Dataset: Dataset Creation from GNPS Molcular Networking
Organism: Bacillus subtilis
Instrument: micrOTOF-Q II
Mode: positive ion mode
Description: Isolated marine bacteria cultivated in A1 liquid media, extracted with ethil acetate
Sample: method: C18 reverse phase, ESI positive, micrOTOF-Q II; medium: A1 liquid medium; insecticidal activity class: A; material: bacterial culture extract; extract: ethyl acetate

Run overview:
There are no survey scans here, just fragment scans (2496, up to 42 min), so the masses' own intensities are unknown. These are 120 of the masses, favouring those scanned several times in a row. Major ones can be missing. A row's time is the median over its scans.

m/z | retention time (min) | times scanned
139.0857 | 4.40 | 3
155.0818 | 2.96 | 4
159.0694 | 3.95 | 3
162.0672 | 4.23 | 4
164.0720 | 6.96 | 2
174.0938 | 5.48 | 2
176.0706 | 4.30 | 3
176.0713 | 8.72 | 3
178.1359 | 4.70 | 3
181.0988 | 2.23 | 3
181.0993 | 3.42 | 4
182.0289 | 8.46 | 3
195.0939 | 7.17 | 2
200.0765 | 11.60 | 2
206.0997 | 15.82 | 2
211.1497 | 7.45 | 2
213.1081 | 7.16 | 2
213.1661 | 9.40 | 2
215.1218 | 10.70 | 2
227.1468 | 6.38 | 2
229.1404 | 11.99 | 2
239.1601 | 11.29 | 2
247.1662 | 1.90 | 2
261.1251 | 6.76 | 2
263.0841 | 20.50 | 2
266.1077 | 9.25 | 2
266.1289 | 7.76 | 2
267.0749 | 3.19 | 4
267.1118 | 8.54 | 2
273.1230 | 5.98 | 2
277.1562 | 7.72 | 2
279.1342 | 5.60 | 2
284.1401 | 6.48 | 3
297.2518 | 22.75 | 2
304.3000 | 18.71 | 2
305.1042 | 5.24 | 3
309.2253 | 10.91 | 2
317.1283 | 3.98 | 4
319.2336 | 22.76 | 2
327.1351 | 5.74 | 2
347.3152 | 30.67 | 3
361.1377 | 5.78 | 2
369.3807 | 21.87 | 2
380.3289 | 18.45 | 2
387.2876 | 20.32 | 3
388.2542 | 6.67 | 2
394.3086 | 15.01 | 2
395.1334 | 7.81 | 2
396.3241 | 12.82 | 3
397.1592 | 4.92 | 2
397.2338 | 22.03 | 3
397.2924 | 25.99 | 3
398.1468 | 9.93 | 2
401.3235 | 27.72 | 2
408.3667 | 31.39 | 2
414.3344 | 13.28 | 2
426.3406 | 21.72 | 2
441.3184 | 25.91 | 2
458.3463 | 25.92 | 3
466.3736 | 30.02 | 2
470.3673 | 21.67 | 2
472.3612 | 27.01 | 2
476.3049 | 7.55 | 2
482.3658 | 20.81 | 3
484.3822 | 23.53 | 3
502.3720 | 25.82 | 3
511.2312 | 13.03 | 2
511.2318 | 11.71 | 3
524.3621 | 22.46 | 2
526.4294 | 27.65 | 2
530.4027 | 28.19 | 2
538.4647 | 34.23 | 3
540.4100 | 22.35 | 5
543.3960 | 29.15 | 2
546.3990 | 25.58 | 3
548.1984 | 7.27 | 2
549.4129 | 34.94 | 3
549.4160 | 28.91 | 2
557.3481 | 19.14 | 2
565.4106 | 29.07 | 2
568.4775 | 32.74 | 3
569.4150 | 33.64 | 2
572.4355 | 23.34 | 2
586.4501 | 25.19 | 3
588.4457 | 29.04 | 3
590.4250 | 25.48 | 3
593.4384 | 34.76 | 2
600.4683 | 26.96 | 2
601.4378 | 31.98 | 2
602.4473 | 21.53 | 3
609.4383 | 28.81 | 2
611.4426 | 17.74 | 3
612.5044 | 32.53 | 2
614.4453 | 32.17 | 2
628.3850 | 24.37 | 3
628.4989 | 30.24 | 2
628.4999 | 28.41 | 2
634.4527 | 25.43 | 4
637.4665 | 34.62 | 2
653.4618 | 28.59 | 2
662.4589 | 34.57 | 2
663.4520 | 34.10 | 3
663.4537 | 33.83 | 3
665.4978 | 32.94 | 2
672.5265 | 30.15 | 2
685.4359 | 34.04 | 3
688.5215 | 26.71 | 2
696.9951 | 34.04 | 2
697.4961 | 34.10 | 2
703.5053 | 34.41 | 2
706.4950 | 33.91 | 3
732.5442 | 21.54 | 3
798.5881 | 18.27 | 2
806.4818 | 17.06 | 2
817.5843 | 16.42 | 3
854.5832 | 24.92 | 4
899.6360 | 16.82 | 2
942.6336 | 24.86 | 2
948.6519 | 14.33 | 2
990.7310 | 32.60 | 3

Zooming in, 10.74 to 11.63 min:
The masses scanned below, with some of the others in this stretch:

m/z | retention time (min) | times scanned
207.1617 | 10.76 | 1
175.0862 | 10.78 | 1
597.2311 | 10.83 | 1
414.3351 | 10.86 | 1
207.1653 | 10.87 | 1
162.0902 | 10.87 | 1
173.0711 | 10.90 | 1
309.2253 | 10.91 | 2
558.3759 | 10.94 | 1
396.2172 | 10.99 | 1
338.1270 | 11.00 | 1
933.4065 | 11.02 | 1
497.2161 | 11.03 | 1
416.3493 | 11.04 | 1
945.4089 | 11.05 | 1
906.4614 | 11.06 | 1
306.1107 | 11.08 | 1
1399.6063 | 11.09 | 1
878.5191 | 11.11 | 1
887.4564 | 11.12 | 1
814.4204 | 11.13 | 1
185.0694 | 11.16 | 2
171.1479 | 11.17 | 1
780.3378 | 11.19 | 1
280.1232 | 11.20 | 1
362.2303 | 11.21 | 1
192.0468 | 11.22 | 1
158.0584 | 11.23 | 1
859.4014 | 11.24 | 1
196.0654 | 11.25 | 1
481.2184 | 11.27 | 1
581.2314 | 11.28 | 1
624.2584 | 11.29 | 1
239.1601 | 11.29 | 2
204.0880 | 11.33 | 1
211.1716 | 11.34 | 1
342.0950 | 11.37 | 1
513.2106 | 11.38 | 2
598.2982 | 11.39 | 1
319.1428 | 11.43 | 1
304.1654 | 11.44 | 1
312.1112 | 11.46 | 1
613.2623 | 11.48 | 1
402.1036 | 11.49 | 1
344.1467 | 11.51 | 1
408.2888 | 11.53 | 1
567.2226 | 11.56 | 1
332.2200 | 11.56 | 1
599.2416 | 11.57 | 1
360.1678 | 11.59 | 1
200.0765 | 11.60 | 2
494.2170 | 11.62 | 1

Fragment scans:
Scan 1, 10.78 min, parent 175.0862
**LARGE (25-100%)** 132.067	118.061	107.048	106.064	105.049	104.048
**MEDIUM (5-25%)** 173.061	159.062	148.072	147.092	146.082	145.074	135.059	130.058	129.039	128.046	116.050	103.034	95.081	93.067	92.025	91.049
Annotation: Best ion formula, uncertain: C10H11N2O+. (p = 0.61).
Structure candidates for C10H10N2O [M+H]+, most likely first: 0.14 6-Phenyl-2,3,4,5-tetrahydropyridazin-3-one, O=C1CCC(c2ccccc2)=NN1 | 0.09 edaravone, CC1=NN(c2ccccc2)C(=O)C1 | 0.77 none of these
Peaks: m/z 147.092 C9H11N2+ (CO lost) | m/z 145.074 C9H9N2+ (CH2O lost) | m/z 116.050 C8H6N+ (C2H5NO lost) | m/z 107.048 C7H7O+ (C3H4N2 lost) | m/z 106.064 C7H8N+ (C3H3NO lost) | m/z 104.048 C7H6N+ (C3H5NO lost)

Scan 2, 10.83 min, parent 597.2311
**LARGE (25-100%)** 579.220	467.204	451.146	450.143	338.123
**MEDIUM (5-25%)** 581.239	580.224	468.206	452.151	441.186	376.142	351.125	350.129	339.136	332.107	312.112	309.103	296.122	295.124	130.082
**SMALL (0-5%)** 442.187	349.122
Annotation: Neutral losses: H2O to 579.220.

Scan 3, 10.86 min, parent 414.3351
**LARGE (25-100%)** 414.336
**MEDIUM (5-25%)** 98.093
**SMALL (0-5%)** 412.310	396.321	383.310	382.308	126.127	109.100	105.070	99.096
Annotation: Ion C27H44NO2+, likely [M+H]+ of C27H43NO2; structure open.

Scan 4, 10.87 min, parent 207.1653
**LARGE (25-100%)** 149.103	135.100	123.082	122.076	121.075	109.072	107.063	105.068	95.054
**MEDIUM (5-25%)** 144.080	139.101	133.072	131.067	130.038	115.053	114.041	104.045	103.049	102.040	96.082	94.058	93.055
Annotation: Neutral losses: C5H8 to 139.101.

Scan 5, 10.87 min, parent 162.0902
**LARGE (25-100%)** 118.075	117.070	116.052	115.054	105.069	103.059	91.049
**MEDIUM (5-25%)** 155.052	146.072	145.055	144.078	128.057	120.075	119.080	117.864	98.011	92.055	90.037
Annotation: Best ion formula, uncertain: C10H12NO+. (p = 0.82).
Peaks: m/z 117.070 C9H9+ (CH3NO lost) | m/z 115.054 C9H7+ (CH5NO lost) | m/z 105.069 C8H9+ (C2H3NO lost)

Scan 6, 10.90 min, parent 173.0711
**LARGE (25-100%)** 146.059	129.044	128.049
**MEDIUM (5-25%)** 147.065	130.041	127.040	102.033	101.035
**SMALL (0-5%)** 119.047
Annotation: Ion C10H9N2O+, likely [M+H]+ of C10H8N2O; structure open. (p = 0.98).
Structure candidates for C10H8N2O [M+H]+, most likely first: 0.21 quinoline-2-carboxamide, NC(=O)c1ccc2ccccc2n1 | 0.09 isoquinoline-1-carboxamide, NC(=O)c1nccc2ccccc12 | 0.70 none of these
Peaks: m/z 146.059 C9H8NO+ (HCN lost) | m/z 129.044 C8H5N2+ (C2H4O lost) | m/z 128.049 C9H6N+ (CH3NO lost) | m/z 119.047 C8H7O+ (C2H2N2 lost) | m/z 102.033 C7H4N+ (C3H5NO lost)

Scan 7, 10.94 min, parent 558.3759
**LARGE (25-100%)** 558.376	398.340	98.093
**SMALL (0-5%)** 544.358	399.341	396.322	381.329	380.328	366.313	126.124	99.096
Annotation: Ion C33H52NO6+, likely [M+H]+ of C33H51NO6; structure open.

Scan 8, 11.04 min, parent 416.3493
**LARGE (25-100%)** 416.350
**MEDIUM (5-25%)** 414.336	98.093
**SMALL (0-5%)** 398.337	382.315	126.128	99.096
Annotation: The ion is C27H46NO2+.

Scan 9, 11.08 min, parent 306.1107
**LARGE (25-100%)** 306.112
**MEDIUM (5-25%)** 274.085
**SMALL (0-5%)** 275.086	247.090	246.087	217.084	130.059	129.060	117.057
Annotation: Best ion formula, uncertain: C19H16NO3+. (p = 0.51).
Peaks: m/z 306.112 C19H16NO3+ (precursor) | m/z 274.085 C18H12NO2+ (CH4O lost) | m/z 217.084 C13H13O3+ (C6H3N lost)

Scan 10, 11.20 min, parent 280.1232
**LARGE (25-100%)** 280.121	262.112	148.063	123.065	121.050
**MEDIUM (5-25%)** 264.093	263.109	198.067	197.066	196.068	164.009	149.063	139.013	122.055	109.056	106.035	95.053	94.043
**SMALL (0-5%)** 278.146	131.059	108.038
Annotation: Ion C12H18N5OS+, likely [M+H]+ of C12H17N5OS; structure open. (p = 0.73).
Structure candidates for C12H17N5OS [M+H]+, most likely first: 0.13 CSc1nc(NCC=C(C)CO)c2c(ncn2C)n1 | 0.87 none of these
Peaks: m/z 280.121 C12H18N5OS+ (precursor) | m/z 264.093 C11H14N5OS+ (CH4 lost) | m/z 262.112 C12H16N5S+ (H2O lost) | m/z 198.067 C8H12N3OS+ (C4H6N2 lost) | m/z 131.059 C8H7N2+ | m/z 123.065 C5H7N4+ | m/z 121.050 C5H5N4+

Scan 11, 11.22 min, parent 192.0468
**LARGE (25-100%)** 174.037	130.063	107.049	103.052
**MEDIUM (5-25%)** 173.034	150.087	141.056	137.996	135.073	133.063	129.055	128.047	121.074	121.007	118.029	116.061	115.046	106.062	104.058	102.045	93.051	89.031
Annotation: Tentative formulas, best first: C10H10NOS+ 0.78. Top candidate: [M+H]+ of C10H9NOS. Assuming C10H10NOS+: assigned ions: 174.037 C10H8NS+, 133.063 C9H9O+, 130.063 C9H8N+, 118.029 C7H4NO+, 107.049 C7H7O+, 103.052 C8H7+.

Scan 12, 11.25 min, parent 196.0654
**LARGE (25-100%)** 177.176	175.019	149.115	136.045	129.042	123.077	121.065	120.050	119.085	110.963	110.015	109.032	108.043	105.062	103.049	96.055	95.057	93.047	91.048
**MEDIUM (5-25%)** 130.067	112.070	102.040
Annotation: Tentatively Triapine, NC(=S)NN=Cc1ncccc1N (C7H9N5S, [M+H]+). Much of the strong signal is not assigned to this ion.

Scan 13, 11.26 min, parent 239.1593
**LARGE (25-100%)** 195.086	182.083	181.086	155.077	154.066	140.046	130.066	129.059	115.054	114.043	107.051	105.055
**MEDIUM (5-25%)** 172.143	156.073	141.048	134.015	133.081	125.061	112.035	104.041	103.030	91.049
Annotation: No confident match or formula.

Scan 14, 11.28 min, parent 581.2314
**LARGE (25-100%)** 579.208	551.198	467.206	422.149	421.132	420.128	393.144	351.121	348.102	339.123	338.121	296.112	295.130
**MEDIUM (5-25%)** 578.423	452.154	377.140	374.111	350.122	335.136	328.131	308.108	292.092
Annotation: Tentative formulas, best first: C26H37N4O9S+ 0.15.

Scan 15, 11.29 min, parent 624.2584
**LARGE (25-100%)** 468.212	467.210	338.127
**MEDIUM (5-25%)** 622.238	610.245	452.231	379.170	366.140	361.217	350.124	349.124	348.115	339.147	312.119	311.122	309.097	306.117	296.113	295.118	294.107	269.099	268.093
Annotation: Tentative formulas, best first: C37H38NO8+ 0.13.

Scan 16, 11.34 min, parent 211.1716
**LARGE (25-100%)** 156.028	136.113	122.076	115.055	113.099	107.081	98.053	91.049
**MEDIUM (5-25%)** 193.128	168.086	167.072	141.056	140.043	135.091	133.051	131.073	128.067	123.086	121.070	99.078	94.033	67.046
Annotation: Unknown.

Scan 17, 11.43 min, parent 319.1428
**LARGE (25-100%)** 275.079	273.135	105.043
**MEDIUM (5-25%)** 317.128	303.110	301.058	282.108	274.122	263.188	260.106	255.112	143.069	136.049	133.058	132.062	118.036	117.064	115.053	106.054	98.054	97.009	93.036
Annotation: Neutral losses: CH3NO to 274.122, CH2O2 to 273.135. Tentative formulas, best first: C12H23N4O4S+ 0.09.

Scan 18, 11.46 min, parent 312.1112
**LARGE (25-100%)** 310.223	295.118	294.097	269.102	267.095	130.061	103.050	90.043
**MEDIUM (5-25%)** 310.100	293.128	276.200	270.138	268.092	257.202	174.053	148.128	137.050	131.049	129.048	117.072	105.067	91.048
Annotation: Neutral losses: H2O to 294.097, HNCO to 269.102.

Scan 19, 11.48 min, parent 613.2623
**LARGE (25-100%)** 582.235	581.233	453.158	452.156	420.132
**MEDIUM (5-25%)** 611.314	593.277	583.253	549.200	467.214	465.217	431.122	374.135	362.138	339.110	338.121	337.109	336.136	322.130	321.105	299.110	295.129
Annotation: Neutral losses: CH2O to 583.253, CH4O to 581.233.

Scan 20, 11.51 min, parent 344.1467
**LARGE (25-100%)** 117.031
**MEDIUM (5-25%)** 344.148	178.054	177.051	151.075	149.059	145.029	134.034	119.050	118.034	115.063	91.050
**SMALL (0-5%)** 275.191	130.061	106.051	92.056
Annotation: Best ion formula, uncertain: C19H22NO5+. A better scan would help confirm this. Much of the strong signal is not assigned to this ion.

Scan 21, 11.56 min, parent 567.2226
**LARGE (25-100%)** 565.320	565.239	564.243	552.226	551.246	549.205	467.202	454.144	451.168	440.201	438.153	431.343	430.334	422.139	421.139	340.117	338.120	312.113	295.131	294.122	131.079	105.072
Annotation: Neutral losses: H2O to 549.205.

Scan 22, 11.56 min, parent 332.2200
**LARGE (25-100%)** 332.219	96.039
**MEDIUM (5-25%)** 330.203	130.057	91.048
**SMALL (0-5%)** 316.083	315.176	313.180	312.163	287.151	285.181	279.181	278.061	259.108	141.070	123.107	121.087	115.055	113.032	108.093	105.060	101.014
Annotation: Small ions: 113.032 C4H5N2O2+.

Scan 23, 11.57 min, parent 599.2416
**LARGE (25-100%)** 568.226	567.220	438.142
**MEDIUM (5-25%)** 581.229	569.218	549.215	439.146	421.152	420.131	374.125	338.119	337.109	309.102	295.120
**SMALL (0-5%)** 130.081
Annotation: Tentative formulas, best first: C34H35N2O8+ 0.27.

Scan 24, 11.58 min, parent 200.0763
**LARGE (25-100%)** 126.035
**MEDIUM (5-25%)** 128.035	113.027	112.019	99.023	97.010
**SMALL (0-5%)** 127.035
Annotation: Tentative formulas, best first: C9H14NO2S+ 0.18.

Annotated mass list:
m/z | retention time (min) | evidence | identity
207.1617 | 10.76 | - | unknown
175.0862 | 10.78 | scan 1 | tentatively C10H11N2O+
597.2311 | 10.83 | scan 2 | unknown
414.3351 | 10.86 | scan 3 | probably C27H43NO2 [M+H]+
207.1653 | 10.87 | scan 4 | unknown
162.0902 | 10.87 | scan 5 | tentatively C10H12NO+
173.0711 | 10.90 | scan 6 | probably C10H8N2O [M+H]+
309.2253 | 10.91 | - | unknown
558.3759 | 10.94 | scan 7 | probably C33H51NO6 [M+H]+
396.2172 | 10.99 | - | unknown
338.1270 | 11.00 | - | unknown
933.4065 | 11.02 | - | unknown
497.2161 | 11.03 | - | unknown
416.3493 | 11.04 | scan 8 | probably C27H46NO2+
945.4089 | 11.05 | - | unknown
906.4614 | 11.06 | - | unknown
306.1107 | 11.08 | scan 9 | tentatively C19H16NO3+
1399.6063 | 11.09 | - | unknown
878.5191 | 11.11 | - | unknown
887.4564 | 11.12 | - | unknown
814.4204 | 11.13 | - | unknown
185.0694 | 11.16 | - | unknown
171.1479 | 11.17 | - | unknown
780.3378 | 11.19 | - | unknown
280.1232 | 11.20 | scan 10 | probably C12H17N5OS [M+H]+
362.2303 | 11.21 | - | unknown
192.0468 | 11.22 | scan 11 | unknown
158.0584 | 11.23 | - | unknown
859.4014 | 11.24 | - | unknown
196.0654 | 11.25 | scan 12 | tentatively Triapine, C7H9N5S [M+H]+ (the spectrum may be mixed)
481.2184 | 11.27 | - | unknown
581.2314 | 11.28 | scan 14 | unknown
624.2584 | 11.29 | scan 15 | unknown
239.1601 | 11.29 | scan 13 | unknown
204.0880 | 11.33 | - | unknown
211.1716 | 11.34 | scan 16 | unknown
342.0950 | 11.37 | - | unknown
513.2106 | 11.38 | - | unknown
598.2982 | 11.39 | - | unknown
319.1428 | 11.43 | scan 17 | unknown
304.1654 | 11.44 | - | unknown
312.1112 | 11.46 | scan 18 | unknown
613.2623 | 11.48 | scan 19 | unknown
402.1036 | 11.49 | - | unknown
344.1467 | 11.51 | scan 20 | tentatively C19H22NO5+ (the spectrum may be mixed)
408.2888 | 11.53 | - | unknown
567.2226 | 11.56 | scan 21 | unknown
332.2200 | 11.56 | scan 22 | unknown
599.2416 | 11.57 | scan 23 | unknown
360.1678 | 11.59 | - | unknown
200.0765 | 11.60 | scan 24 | unknown
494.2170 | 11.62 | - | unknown